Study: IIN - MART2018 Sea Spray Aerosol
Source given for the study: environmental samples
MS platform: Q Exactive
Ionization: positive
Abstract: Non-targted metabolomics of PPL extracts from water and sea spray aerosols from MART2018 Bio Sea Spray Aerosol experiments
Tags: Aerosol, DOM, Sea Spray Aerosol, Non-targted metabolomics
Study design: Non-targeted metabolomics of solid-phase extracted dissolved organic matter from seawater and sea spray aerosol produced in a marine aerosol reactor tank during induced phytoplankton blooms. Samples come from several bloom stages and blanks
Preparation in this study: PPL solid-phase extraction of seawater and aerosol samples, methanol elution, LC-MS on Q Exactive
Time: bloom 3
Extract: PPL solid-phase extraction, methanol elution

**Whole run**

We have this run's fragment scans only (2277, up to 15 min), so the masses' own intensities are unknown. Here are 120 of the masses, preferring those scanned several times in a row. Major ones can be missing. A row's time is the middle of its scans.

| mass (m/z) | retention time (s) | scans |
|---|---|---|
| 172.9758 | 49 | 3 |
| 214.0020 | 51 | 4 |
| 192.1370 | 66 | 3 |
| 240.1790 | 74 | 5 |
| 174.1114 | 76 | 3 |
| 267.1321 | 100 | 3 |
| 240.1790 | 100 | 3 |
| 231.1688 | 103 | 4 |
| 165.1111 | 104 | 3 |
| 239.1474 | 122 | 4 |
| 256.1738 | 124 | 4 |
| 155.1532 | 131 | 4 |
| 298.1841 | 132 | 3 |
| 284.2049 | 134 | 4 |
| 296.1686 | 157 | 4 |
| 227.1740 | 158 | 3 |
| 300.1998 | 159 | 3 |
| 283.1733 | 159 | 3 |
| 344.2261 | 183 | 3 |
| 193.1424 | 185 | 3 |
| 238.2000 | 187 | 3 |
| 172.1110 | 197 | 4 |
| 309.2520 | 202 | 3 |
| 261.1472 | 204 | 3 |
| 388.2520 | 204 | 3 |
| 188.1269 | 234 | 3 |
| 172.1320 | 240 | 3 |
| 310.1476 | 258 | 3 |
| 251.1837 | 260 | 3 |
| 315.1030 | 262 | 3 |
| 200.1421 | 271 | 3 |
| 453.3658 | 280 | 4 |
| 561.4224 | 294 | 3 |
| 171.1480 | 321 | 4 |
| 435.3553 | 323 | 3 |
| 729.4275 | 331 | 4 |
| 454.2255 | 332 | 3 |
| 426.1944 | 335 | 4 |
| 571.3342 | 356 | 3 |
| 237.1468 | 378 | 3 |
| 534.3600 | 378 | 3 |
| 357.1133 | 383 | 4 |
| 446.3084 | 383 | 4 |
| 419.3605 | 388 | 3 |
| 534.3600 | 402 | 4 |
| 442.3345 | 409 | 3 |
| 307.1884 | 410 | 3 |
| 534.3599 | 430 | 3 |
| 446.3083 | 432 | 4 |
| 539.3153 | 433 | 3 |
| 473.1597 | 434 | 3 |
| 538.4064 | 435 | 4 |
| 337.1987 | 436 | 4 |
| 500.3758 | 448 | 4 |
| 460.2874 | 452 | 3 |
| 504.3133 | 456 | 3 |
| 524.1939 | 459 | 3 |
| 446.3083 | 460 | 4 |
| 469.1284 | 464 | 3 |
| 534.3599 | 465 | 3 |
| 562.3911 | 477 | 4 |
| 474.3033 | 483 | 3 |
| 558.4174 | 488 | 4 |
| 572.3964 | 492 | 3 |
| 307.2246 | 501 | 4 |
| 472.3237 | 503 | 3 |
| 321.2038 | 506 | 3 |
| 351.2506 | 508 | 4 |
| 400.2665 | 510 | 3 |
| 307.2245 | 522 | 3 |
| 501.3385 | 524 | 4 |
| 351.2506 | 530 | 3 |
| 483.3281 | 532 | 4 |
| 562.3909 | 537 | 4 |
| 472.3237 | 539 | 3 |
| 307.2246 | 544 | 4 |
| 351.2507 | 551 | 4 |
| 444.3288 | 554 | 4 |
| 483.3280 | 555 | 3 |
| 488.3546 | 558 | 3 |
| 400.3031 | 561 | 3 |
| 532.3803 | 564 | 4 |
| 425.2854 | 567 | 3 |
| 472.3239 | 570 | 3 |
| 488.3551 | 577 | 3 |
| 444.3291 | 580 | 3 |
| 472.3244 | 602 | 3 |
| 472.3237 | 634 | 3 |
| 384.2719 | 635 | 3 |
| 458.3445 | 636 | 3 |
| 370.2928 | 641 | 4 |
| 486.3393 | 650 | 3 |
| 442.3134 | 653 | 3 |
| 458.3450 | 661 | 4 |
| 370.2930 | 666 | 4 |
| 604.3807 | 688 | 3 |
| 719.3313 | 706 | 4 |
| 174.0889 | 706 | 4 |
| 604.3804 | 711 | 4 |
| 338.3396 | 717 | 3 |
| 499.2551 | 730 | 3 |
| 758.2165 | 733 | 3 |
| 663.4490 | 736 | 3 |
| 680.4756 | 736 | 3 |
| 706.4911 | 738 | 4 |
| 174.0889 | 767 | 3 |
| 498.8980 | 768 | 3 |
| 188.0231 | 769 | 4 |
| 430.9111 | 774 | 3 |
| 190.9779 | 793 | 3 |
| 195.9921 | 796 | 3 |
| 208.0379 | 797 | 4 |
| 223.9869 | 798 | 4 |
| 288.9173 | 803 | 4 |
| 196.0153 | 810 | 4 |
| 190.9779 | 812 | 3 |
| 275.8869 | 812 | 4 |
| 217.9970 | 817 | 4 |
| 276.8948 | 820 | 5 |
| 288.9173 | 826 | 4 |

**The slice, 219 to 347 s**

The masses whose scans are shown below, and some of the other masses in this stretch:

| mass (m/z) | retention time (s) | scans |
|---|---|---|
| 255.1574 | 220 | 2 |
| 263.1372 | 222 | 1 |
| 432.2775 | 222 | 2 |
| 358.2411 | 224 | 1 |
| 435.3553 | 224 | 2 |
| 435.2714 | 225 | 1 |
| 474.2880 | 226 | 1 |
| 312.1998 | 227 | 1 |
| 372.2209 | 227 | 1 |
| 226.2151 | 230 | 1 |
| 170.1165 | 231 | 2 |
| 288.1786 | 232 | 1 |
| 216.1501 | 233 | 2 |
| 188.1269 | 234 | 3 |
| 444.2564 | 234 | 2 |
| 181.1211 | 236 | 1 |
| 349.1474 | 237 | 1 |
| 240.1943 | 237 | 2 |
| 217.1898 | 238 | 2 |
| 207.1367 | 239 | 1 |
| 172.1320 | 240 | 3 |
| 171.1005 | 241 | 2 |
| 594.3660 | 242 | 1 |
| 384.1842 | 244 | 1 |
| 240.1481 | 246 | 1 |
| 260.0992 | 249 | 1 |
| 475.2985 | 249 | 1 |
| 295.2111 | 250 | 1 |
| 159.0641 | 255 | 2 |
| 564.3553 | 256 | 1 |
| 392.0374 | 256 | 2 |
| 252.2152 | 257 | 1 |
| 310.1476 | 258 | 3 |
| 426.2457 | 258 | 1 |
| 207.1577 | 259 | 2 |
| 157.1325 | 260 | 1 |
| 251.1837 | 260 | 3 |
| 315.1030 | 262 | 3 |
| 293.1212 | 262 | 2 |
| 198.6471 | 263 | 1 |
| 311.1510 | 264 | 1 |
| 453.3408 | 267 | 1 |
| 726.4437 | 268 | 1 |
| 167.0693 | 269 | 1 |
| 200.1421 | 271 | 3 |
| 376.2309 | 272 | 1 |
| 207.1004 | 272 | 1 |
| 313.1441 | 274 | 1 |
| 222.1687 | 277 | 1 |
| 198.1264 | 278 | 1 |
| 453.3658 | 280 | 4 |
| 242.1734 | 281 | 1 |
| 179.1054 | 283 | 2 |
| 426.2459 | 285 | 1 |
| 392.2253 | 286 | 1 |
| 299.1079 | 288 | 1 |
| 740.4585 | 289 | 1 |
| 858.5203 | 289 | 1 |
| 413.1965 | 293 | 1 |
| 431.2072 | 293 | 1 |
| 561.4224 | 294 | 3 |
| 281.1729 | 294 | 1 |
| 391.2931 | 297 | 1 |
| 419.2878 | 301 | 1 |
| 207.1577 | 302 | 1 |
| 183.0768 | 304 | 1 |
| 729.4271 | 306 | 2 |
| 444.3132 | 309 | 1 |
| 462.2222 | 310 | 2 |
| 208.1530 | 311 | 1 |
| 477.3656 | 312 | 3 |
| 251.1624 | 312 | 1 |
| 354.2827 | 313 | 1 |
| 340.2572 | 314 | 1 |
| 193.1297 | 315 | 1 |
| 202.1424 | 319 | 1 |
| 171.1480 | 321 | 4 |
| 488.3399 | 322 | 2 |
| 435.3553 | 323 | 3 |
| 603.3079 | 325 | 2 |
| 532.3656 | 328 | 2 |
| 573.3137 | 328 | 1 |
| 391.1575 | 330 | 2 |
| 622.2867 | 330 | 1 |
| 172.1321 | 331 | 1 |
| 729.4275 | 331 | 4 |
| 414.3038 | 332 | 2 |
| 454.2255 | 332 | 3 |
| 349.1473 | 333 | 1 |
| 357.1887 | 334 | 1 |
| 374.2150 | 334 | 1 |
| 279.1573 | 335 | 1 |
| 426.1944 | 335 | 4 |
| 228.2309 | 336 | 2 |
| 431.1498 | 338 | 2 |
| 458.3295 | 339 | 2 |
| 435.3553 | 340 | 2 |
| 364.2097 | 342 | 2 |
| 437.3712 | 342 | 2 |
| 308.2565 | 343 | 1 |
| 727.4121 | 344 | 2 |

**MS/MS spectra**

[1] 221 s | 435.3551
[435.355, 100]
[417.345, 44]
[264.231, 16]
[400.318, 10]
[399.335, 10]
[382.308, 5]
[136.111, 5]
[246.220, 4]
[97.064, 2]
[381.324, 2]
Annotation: Likely formula C26H46N2O3 ([M+H]+, ion C26H47N2O3+). Confidence 0.87.
Possible structures for C26H46N2O3 [M+H]+ (probability):
NCCC1CC(O)CCC1C=CC1CC(O)CC(C=CC2CCC(O)CC2CCN)C1 0.16
OC12CCCCC3CCN4CCCC(CCCCCCC5CCN(CCC1)C2O5)C4O3 (in silico) 0.03
not listed 0.81
Fragment ions:
435.355: C26H47N2O3+ (precursor)
417.345: C26H45N2O2+ (H2O lost)
400.318: C26H42NO2+ (H2O + NH3 lost)
399.335: C26H43N2O+ (2 H2O lost)
382.308: C26H40NO+ (2 H2O + NH3 lost)
381.324: C26H41N2+ (3 H2O lost)
264.231: C17H30NO+
246.220: C17H28N+
136.111: C9H14N+
97.064: C6H9O+

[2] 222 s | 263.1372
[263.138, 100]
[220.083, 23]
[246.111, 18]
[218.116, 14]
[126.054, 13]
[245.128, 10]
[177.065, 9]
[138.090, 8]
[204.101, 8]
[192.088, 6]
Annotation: Best ion formula, uncertain: C14H19N2O3+. Confidence 0.82.
Fragment ions:
263.138: C14H19N2O3+ (precursor)
246.111: C14H16NO3+ (NH3 lost)
220.083: C11H12N2O3+•
218.116: C13H16NO2+ (CH3NO lost)
204.101: C12H14NO2+ (C2H5NO lost)
192.088: C10H12N2O2+•
177.065: C9H9N2O2+ (C5H10O lost)
138.090: C8H12NO+
126.054: C6H8NO2+

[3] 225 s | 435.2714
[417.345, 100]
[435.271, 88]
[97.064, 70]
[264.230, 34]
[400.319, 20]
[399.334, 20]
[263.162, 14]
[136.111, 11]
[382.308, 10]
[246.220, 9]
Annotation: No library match. No confident formula. By mass alone: 136.111 C9H14N+, 97.064 C6H9O+.

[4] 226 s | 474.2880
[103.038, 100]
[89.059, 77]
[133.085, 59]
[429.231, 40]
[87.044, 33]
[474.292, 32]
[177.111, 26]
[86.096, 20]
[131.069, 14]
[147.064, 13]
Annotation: Likely formula C20H40O11 ([M+NH4]+, ion C20H44NO11+). Confidence 0.96.
Possible structures for C20H40O11 [M+NH4]+ (probability):
CCOC(=O)COCCOCCOCCOCCOCCOCCOCCOCCO (in silico) 0.19
not listed 0.81
Fragment ions:
474.292: C20H44NO11+ (precursor)
429.231: C18H37O11+ (C2H7N lost)
177.111: C8H17O4+
147.064: C6H11O4+
133.085: C6H13O3+
131.069: C6H11O3+
103.038: C4H7O3+
89.059: C4H9O2+
87.044: C4H7O2+

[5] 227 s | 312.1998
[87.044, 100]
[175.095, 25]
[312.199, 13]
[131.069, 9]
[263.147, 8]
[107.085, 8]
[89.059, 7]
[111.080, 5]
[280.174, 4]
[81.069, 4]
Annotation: Likely formula C13H26O7 ([M+NH4]+, ion C13H30NO7+). Confidence 0.95.
Possible structures for C13H26O7 [M+NH4]+ (probability):
COCCOCCOCCOCCOCCOC(C)=O 0.18
2-methoxy-1,4,7,10,13,16-hexaoxacyclooctadecane, COC1COCCOCCOCCOCCOCCO1 0.07
COCCOCCOCCOCCOCCOCC=O 0.03
not listed 0.72
Fragment ions:
312.199: C13H30NO7+ (precursor)
280.174: C12H26NO6+ (CH4O lost)
263.147: C12H23O6+
131.069: C6H11O3+
111.080: C7H11O+
107.085: C8H11+
89.059: C4H9O2+
87.044: C4H7O2+

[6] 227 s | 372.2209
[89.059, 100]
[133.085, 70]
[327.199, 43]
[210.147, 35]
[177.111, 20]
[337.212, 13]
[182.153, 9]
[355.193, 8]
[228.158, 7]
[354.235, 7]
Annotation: Composition C15H34NO9+; not identified further. Confidence 0.97.
Fragment ions:
355.193: C15H31O9+ (NH3 lost)
327.199: C14H31O8+ (CH3NO lost)
228.158: C12H22NO3+
210.147: C12H20NO2+
182.153: C11H20NO+
177.111: C8H17O4+
133.085: C6H13O3+
89.059: C4H9O2+

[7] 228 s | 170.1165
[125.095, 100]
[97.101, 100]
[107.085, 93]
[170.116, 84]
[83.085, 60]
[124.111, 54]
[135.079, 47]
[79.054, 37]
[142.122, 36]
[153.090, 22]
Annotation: Composition C9H16NO2+; not identified further. Confidence 1.00.
Fragment ions:
170.116: C9H16NO2+ (precursor)
153.090: C9H13O2+ (NH3 lost)
142.122: C8H16NO+ (CO lost)
135.079: C9H11O+ (H2O + NH3 lost)
125.095: C8H13O+ (CH3NO lost)
124.111: C8H14N+ (CH2O2 lost)
107.085: C8H11+ (CH5NO2 lost)
97.101: C7H13+ (C2H3NO2 lost)
83.085: C6H11+ (C3H5NO2 lost)
79.054: C6H7+ (C3H9NO2 lost)

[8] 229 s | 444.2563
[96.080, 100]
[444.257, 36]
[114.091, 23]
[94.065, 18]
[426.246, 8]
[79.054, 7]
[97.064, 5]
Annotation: Best ion formula, uncertain: C22H38NO8+. Confidence 0.55.
Fragment ions:
444.257: C22H38NO8+ (precursor)
426.246: C22H36NO7+ (H2O lost)
114.091: C6H12NO+
97.064: C6H9O+
96.080: C6H10N+
94.065: C6H8N+
79.054: C6H7+

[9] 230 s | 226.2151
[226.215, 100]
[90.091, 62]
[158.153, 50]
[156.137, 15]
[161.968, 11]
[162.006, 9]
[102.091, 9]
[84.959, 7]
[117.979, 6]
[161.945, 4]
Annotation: Composition C14H28NO+; not identified further. A better scan would help confirm this. Confidence 0.91.
Fragment ions:
226.215: C14H28NO+ (precursor)
158.153: C9H20NO+ (C5H8 lost)
156.137: C9H18NO+ (C5H10 lost)
102.091: C5H12NO+
90.091: C4H12NO+

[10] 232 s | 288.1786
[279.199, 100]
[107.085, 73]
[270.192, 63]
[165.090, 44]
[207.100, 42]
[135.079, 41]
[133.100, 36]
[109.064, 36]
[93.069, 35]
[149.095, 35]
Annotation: Best ion formula, uncertain: C14H26NO5+. Confidence 0.54.
Fragment ions:
207.100: C12H15O3+
149.095: C10H13O+
135.079: C9H11O+
133.100: C10H13+
109.064: C7H9O+
107.085: C8H11+
93.069: C7H9+

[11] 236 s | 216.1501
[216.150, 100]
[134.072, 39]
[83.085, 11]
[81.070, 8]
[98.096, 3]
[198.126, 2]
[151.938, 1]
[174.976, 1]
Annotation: Likely formula C12H22ClN ([M+H]+, ion C12H23ClN+). Confidence 0.99.
Possible structures for C12H22ClN [M+H]+ (probability):
2-chloro-N-cyclohexylcyclohexan-1-amine, ClC1CCCCC1NC1CCCCC1 0.36
4-chloro-N-cyclohexylcyclohexan-1-amine, ClC1CCC(NC2CCCCC2)CC1 0.06
N-[(3-chlorocyclopentyl)methyl]cyclohexanamine, ClC1CCC(CNC2CCCCC2)C1 0.05
N-[(2-chlorocyclopentyl)methyl]cyclohexanamine, ClC1CCCC1CNC1CCCCC1 0.04
not listed 0.49
Fragment ions:
216.150: C12H23ClN+ (precursor)
134.072: C6H13ClN+ (C6H10 lost)
98.096: C6H12N+
83.085: C6H11+
81.070: C6H9+

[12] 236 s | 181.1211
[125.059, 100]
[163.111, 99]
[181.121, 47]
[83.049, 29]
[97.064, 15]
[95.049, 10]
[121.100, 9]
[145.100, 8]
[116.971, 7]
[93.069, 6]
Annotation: Composition C11H17O2+; not identified further. Confidence 1.00.
Fragment ions:
181.121: C11H17O2+ (precursor)
163.111: C11H15O+ (H2O lost)
145.100: C11H13+ (2 H2O lost)
125.059: C7H9O2+ (C4H8 lost)
121.100: C9H13+ (C2H4O2 lost)
97.064: C6H9O+ (C5H8O lost)
95.049: C6H7O+ (C5H10O lost)
93.069: C7H9+ (C4H8O2 lost)
83.049: C5H7O+ (C6H10O lost)

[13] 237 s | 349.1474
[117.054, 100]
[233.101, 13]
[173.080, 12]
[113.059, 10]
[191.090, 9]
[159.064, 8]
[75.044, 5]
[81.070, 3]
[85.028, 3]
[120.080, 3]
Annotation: Best ion formula, uncertain: C15H25O9+. Confidence 0.85.
Possible structures (probability):
CC(=O)OCC(O)COCC(COCC(O)COC(C)=O)OC(C)=O as [M+H-H2O]+ 0.17
O=C(O)CCCC1OC(CCCC(=O)O)OC(CCCC(=O)O)O1 as [M+H]+ 0.05
not listed 0.78
Fragment ions:
233.101: C10H17O6+
191.090: C8H15O5+
173.080: C8H13O4+
159.064: C7H11O4+
117.054: C5H9O3+
113.059: C6H9O2+
75.044: C3H7O2+

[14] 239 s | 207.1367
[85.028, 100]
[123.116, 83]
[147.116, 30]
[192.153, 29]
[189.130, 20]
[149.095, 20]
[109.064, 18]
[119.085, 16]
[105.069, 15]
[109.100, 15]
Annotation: Composition C13H19O2+; not identified further. Confidence 1.00.
Fragment ions:
149.095: C10H13O+ (C3H6O lost)
147.116: C11H15+ (C2H4O2 lost)
123.116: C9H15+ (C4H4O2 lost)
119.085: C9H11+ (C4H8O2 lost)
109.100: C8H13+ (C5H6O2 lost)
109.064: C7H9O+ (C6H10O lost)
105.069: C8H9+
85.028: C4H5O2+

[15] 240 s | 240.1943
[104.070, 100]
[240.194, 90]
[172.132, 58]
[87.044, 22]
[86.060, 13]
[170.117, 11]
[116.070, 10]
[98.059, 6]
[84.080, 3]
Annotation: Likely formula C14H25NO2 ([M+H]+, ion C14H26NO2+). Confidence 0.93.
Possible structures for C14H25NO2 [M+H]+ (probability):
CC(C)=CCN(CC=C(C)C)CCCC(=O)O (in silico) 0.11
not listed 0.89
Fragment ions:
240.194: C14H26NO2+ (precursor)
172.132: C9H18NO2+ (C5H8 lost)
170.117: C9H16NO2+ (C5H10 lost)
116.070: C5H10NO2+
104.070: C4H10NO2+
98.059: C5H8NO+
87.044: C4H7O2+
86.060: C4H8NO+

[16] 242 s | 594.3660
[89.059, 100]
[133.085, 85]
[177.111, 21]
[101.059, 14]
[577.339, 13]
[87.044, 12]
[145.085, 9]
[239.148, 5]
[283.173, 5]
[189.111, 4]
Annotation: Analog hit: dodecaethylene glycol | OCCOCCOCCOCCOCCOCCOCCOCCOCCOCCOCCOCCO | [M+NH4]+ | delta +30.0106 | +CH2O. Likely C25H52O14, observed as [M+NH4]+. The scaffold is a hypothesis.
Fragment ions:
577.339: C25H53O14+ (NH3 lost)
177.111: C8H17O4+
133.085: C6H13O3+
89.059: C4H9O2+
87.044: C4H7O2+

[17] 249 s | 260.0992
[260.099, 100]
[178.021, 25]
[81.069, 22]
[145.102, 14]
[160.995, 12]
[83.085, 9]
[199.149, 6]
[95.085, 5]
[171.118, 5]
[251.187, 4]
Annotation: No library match. No confident formula. By mass alone: 95.085 C7H11+, 83.085 C6H11+, 81.069 C6H9+.

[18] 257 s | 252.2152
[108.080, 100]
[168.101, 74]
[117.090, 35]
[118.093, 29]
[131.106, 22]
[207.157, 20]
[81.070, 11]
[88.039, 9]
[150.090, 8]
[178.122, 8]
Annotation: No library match. No confident formula. Mass differences fit C2H7N to 207.157.

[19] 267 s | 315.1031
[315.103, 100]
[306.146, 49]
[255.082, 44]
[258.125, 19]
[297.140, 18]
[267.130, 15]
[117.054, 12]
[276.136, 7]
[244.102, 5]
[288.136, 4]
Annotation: Composition C12H20NaO8+; not identified further. A better scan would help confirm this.

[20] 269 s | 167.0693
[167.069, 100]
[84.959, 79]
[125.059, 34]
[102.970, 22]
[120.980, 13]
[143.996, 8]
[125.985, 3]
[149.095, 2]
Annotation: Likely formula C9H10O3 ([M+H]+, ion C9H11O3+).

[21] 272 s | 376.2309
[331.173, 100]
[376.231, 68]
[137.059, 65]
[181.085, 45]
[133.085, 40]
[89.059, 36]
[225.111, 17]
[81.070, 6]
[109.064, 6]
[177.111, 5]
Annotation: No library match. Formula candidates: C18H34NO7+ 0.76. Assuming C18H34NO7+: fragments: 331.173 C16H27O7+, 181.085 C10H13O3+, 177.111 C8H17O4+, 137.059 C8H9O2+, 133.085 C6H13O3+, 109.064 C7H9O+, 89.059 C4H9O2+, 81.070 C6H9+. Mass differences fit C2H7N to 331.173.

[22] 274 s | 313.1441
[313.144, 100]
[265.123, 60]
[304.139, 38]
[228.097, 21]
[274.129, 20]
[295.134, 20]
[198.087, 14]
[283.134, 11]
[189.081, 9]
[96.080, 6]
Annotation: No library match. No confident formula. Mass differences fit H2O to 295.134, CH2O to 283.134. By mass alone: 96.080 C6H10N+.

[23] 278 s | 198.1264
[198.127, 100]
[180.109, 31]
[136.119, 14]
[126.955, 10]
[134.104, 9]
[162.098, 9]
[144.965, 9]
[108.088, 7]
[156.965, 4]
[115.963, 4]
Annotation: Best ion formula, uncertain: C14H16N+. This spectrum alone may not be enough to confirm it.

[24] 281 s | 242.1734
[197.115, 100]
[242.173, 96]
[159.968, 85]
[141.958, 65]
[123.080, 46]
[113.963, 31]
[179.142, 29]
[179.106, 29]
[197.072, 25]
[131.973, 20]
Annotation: Likely formula C13H20O3 ([M+NH4]+, ion C13H24NO3+). Much of the strong signal is not assigned to this ion.

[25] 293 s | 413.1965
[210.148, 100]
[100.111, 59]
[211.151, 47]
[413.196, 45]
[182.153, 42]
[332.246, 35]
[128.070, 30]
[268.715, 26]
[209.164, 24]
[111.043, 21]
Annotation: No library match. No confident formula. By mass alone: 128.070 C6H10NO2+, 111.043 C6H7O2+, 100.111 C6H14N+.

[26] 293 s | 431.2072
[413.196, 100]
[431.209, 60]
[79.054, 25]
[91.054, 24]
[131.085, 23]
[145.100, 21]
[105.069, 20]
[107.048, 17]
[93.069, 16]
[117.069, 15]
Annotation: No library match. Formula candidates: C21H35O7S+ 0.88. Assuming C21H35O7S+: assigned ions: 413.196 C21H33O6S+, 145.100 C11H13+, 131.085 C10H11+, 117.069 C9H9+, 107.048 C7H7O+, 105.069 C8H9+, 93.069 C7H9+, 91.054 C7H7+, 79.054 C6H7+. Mass differences fit H2O to 413.196.

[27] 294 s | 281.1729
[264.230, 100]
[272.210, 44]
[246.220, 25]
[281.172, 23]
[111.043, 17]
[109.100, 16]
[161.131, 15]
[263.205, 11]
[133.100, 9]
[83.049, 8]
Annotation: Likely formula C16H24O4 ([M+H]+, ion C16H25O4+). Much of the strong signal is not assigned to this ion.

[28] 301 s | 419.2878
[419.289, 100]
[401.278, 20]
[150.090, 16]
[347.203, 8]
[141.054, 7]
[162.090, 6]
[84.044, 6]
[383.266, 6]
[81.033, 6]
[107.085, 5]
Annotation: Likely formula C24H38N2O4 ([M+H]+, ion C24H39N2O4+). Confidence 0.83.
Fragment ions:
419.289: C24H39N2O4+ (precursor)
401.278: C24H37N2O3+ (H2O lost)
383.266: C24H35N2O2+ (2 H2O lost)
162.090: C10H12NO+
150.090: C9H12NO+
141.054: C7H9O3+
107.085: C8H11+
84.044: C4H6NO+
81.033: C5H5O+

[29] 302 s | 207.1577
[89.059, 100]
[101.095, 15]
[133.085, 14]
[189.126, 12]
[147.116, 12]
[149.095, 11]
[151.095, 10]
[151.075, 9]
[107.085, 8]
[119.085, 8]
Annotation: [M+H]+ of C10H22O4; probably Triethylene glycol monobutyl ether, CCCCOCCOCCOCCO or a near isomer. Confidence 0.72.
Possible structures for C10H22O4 [M+H]+ (probability):
Triethylene glycol monobutyl ether, CCCCOCCOCCOCCO 0.27
not listed 0.73
Fragment ions:
151.095: C6H15O4+ (C4H8 lost)
133.085: C6H13O3+ (C4H10O lost)
119.085: C9H11+
107.085: C8H11+
101.095: C6H13O+
89.059: C4H9O2+

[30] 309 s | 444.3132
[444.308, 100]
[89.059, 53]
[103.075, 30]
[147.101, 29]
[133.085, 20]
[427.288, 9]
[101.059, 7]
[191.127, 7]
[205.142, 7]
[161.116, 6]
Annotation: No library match. No confident formula. Mass differences fit NH3 to 427.288. By mass alone: 161.116 C8H17O3+, 147.101 C7H15O3+, 133.085 C6H13O3+, 103.075 C5H11O2+, 101.059 C5H9O2+, 89.059 C4H9O2+.

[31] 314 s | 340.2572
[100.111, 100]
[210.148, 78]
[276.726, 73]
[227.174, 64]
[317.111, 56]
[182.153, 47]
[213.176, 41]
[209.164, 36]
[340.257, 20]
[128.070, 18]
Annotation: Best ion formula, uncertain: C18H34N3O3+. Confidence 0.50.
Fragment ions:
340.257: C18H34N3O3+ (precursor)
227.174: C12H23N2O2+
210.148: C12H20NO2+
209.164: C12H21N2O+
182.153: C11H20NO+
128.070: C6H10NO2+
100.111: C6H14N+

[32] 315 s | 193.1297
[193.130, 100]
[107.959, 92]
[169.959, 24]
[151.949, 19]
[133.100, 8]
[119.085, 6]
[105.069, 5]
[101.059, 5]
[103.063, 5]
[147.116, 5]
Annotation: Composition C9H18N2NaO+; not identified further. This ion alone may not settle the call. Much of the strong signal is not assigned to this ion.

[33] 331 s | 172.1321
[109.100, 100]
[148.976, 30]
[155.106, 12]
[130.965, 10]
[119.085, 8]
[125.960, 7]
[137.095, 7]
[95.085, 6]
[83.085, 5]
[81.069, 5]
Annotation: Likely formula C9H14O2 ([M+NH4]+, ion C9H18NO2+). Confidence 0.81.
Fragment ions:
155.106: C9H15O2+ (NH3 lost)
137.095: C9H13O+ (H2O + NH3 lost)
119.085: C9H11+ (2 H2O + NH3 lost)
109.100: C8H13+ (CH5NO2 lost)
95.085: C7H11+ (C2H7NO2 lost)
83.085: C6H11+ (C3H7NO2 lost)
81.069: C6H9+ (C3H9NO2 lost)

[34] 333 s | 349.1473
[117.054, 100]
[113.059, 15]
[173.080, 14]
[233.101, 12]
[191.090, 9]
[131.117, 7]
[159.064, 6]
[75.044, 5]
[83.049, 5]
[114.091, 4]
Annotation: Best ion formula, uncertain: C15H25O9+. Confidence 0.85.
Fragment ions:
233.101: C10H17O6+
191.090: C8H15O5+
173.080: C8H13O4+
159.064: C7H11O4+
117.054: C5H9O3+
113.059: C6H9O2+
83.049: C5H7O+
75.044: C3H7O2+

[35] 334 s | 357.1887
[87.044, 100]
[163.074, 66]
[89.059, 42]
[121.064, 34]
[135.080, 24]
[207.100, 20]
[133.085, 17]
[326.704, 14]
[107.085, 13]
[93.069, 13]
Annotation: Composition C18H29O7+; not identified further. This ion alone may not settle the call. Confidence 0.96.
Fragment ions:
207.100: C12H15O3+
163.074: C10H11O2+
135.080: C9H11O+
133.085: C6H13O3+
121.064: C8H9O+
107.085: C8H11+
93.069: C7H9+
89.059: C4H9O2+
87.044: C4H7O2+

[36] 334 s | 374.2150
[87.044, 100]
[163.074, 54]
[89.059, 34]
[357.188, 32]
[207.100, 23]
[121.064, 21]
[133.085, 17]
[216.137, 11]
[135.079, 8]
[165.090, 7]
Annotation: Likely formula C18H28O7 ([M+NH4]+, ion C18H32NO7+). Confidence 0.96.
Possible structures for C18H28O7 [M+NH4]+ (probability):
CC(=O)c1ccc(OCCOCCOCCOCCOCCO)cc1 (in silico) 0.09
c1ccc2c(c1)OCCOCCOCCOCCOCCOCCO2 0.04
not listed 0.87
Fragment ions:
357.188: C18H29O7+ (NH3 lost)
165.090: C10H13O2+
163.074: C10H11O2+
135.079: C9H11O+
133.085: C6H13O3+
121.064: C8H9O+
89.059: C4H9O2+
87.044: C4H7O2+

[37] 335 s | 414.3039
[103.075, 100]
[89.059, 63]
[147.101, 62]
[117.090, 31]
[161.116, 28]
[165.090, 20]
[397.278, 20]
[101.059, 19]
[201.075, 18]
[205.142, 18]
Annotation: Likely formula C19H40O8 ([M+NH4]+, ion C19H44NO8+). Confidence 0.88.
Fragment ions:
397.278: C19H41O8+ (NH3 lost)
205.142: C10H21O4+
201.075: C9H13O5+
165.090: C10H13O2+
161.116: C8H17O3+
147.101: C7H15O3+
117.090: C6H13O2+
103.075: C5H11O2+
101.059: C5H9O2+
89.059: C4H9O2+

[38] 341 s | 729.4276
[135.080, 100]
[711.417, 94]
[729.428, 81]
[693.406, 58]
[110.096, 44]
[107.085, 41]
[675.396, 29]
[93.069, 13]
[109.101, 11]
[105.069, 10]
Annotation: Likely formula C40H60N2O10 ([M+H]+, ion C40H61N2O10+). Confidence 0.76.
Fragment ions:
729.428: C40H61N2O10+ (precursor)
711.417: C40H59N2O9+ (H2O lost)
693.406: C40H57N2O8+ (2 H2O lost)
675.396: C40H55N2O7+ (3 H2O lost)
135.080: C9H11O+
110.096: C7H12N+
109.101: C8H13+
107.085: C8H11+
105.069: C8H9+
93.069: C7H9+

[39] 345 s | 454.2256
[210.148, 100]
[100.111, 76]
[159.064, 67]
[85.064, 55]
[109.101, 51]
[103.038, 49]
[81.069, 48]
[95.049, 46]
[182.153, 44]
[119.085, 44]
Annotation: Best ion formula, uncertain: C19H36NO11+. A better scan would help confirm this. Confidence 0.77.
Fragment ions:
210.148: C12H20NO2+
182.153: C11H20NO+
159.064: C7H11O4+
119.085: C9H11+
109.101: C8H13+
103.038: C4H7O3+
95.049: C6H7O+
85.064: C5H9O+
81.069: C6H9+

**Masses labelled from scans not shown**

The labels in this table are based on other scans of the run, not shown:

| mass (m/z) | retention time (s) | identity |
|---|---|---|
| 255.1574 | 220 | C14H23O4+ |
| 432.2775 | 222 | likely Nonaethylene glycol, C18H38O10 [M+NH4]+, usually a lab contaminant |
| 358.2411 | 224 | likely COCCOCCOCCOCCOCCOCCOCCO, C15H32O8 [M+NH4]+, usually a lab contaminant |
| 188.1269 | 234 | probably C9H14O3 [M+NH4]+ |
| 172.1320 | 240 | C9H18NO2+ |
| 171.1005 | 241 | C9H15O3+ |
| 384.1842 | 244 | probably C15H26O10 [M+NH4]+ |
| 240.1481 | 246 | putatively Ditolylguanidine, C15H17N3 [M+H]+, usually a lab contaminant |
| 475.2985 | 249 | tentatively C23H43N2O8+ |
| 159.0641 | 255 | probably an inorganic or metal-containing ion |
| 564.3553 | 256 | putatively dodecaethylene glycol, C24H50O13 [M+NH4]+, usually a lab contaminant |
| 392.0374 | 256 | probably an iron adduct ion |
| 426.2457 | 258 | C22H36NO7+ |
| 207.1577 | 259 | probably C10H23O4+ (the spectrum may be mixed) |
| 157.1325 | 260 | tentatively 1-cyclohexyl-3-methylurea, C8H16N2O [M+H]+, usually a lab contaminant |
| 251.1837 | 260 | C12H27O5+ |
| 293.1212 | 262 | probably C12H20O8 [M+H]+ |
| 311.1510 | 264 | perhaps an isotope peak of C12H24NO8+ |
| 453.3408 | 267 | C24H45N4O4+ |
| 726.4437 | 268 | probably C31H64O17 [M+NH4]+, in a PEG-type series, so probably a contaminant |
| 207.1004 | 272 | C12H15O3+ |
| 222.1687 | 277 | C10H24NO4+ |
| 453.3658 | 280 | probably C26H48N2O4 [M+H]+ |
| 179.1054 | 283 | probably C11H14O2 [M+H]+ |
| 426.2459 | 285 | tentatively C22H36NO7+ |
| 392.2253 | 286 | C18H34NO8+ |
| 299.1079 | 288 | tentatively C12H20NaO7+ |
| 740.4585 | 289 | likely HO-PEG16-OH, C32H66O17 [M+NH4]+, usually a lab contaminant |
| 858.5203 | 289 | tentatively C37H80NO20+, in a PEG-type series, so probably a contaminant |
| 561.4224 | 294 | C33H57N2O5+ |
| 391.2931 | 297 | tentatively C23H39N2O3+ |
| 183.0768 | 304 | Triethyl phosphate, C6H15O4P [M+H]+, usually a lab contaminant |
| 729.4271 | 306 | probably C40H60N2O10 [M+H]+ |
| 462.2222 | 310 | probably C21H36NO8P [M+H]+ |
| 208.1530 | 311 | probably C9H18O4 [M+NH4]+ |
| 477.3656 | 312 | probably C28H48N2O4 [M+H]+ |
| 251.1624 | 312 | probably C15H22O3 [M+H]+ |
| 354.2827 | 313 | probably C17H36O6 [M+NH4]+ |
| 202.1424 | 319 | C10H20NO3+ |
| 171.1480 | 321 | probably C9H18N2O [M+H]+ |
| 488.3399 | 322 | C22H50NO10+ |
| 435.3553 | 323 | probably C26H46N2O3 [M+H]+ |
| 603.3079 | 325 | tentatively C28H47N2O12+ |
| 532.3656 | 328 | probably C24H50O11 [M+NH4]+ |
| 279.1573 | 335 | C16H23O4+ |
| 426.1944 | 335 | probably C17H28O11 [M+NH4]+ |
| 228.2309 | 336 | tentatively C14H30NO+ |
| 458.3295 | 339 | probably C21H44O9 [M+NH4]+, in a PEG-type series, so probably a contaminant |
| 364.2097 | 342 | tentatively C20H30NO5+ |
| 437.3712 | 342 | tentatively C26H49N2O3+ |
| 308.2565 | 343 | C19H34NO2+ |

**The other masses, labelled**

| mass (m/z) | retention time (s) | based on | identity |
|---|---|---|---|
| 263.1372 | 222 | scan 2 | tentatively C14H19N2O3+ |
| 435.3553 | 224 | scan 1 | probably C26H46N2O3 [M+H]+ |
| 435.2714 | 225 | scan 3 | no label |
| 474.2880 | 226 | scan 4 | probably C20H40O11 [M+NH4]+ |
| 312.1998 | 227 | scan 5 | probably C13H26O7 [M+NH4]+ |
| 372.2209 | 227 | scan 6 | C15H34NO9+ |
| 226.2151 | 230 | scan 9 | probably C14H28NO+ |
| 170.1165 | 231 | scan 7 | C9H16NO2+ |
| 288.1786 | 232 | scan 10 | tentatively C14H26NO5+ |
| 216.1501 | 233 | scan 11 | probably C12H22ClN [M+H]+ |
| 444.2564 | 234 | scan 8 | tentatively C22H38NO8+ |
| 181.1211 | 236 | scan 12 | C11H17O2+ |
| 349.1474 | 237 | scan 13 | tentatively C15H25O9+ |
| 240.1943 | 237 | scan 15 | probably C14H25NO2 [M+H]+ |
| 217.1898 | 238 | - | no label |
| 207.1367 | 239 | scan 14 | C13H19O2+ |
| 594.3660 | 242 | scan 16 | probably C25H52O14 [M+NH4]+, in a PEG-type series, so probably a contaminant |
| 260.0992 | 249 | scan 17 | no label |
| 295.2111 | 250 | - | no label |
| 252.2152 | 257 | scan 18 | no label |
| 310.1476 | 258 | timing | probably [M+NH4]+ of the molecule that gives 293.1212 (C12H20O8) |
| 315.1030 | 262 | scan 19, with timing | probably [M+Na]+ of the molecule that gives 293.1212 (C12H20O8) |
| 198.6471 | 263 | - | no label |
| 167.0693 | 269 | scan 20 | probably C9H10O3 [M+H]+ |
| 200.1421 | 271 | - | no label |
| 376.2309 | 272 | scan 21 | no label |
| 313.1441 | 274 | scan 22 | no label |
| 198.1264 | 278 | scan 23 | tentatively C14H16N+ |
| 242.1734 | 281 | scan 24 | probably C13H20O3 [M+NH4]+ (the spectrum may be mixed) |
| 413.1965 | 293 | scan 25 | no label |
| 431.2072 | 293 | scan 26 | no label |
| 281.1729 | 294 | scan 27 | probably C16H24O4 [M+H]+ (the spectrum may be mixed) |
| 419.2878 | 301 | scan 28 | probably C24H38N2O4 [M+H]+ |
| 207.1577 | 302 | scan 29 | likely Triethylene glycol monobutyl ether or an isomer, C10H22O4 [M+H]+, usually a lab contaminant |
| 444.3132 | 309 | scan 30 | no label |
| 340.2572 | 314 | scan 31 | tentatively C18H34N3O3+ |
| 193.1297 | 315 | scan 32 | probably C9H18N2NaO+ (the spectrum may be mixed) |
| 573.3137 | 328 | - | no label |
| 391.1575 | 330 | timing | probably [M+H-H2O]+ of the molecule that gives 426.1944 (C17H28O11) |
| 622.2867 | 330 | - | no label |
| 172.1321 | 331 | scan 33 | probably C9H14O2 [M+NH4]+ |
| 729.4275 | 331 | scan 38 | probably C40H60N2O10 [M+H]+ |
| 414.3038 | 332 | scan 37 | probably C19H40O8 [M+NH4]+, in a PEG-type series, so probably a contaminant |
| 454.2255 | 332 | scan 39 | tentatively C19H36NO11+ |
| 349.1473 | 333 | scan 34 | tentatively C15H25O9+ |
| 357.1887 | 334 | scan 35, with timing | probably [M+H]+ of the molecule that gives 374.2150 (C18H28O7) |
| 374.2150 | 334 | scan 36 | probably C18H28O7 [M+NH4]+ |
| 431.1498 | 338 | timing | probably [M+Na]+ of the molecule that gives 426.1944 (C17H28O11) |
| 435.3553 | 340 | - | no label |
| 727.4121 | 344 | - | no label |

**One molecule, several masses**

- At 262 s, 3 masses probably come from one molecule, C12H20O8: 293.1212 [M+H]+, 315.1030 [M+Na]+ and 310.1476 [M+NH4]+.
- At 334 s, 2 masses probably come from one molecule, C18H28O7: 374.2150 [M+NH4]+ and 357.1887 [M+H]+.
- At 335 s, 3 masses probably come from one molecule, C17H28O11: 426.1944 [M+NH4]+, 431.1498 [M+Na]+ and 391.1575 [M+H-H2O]+.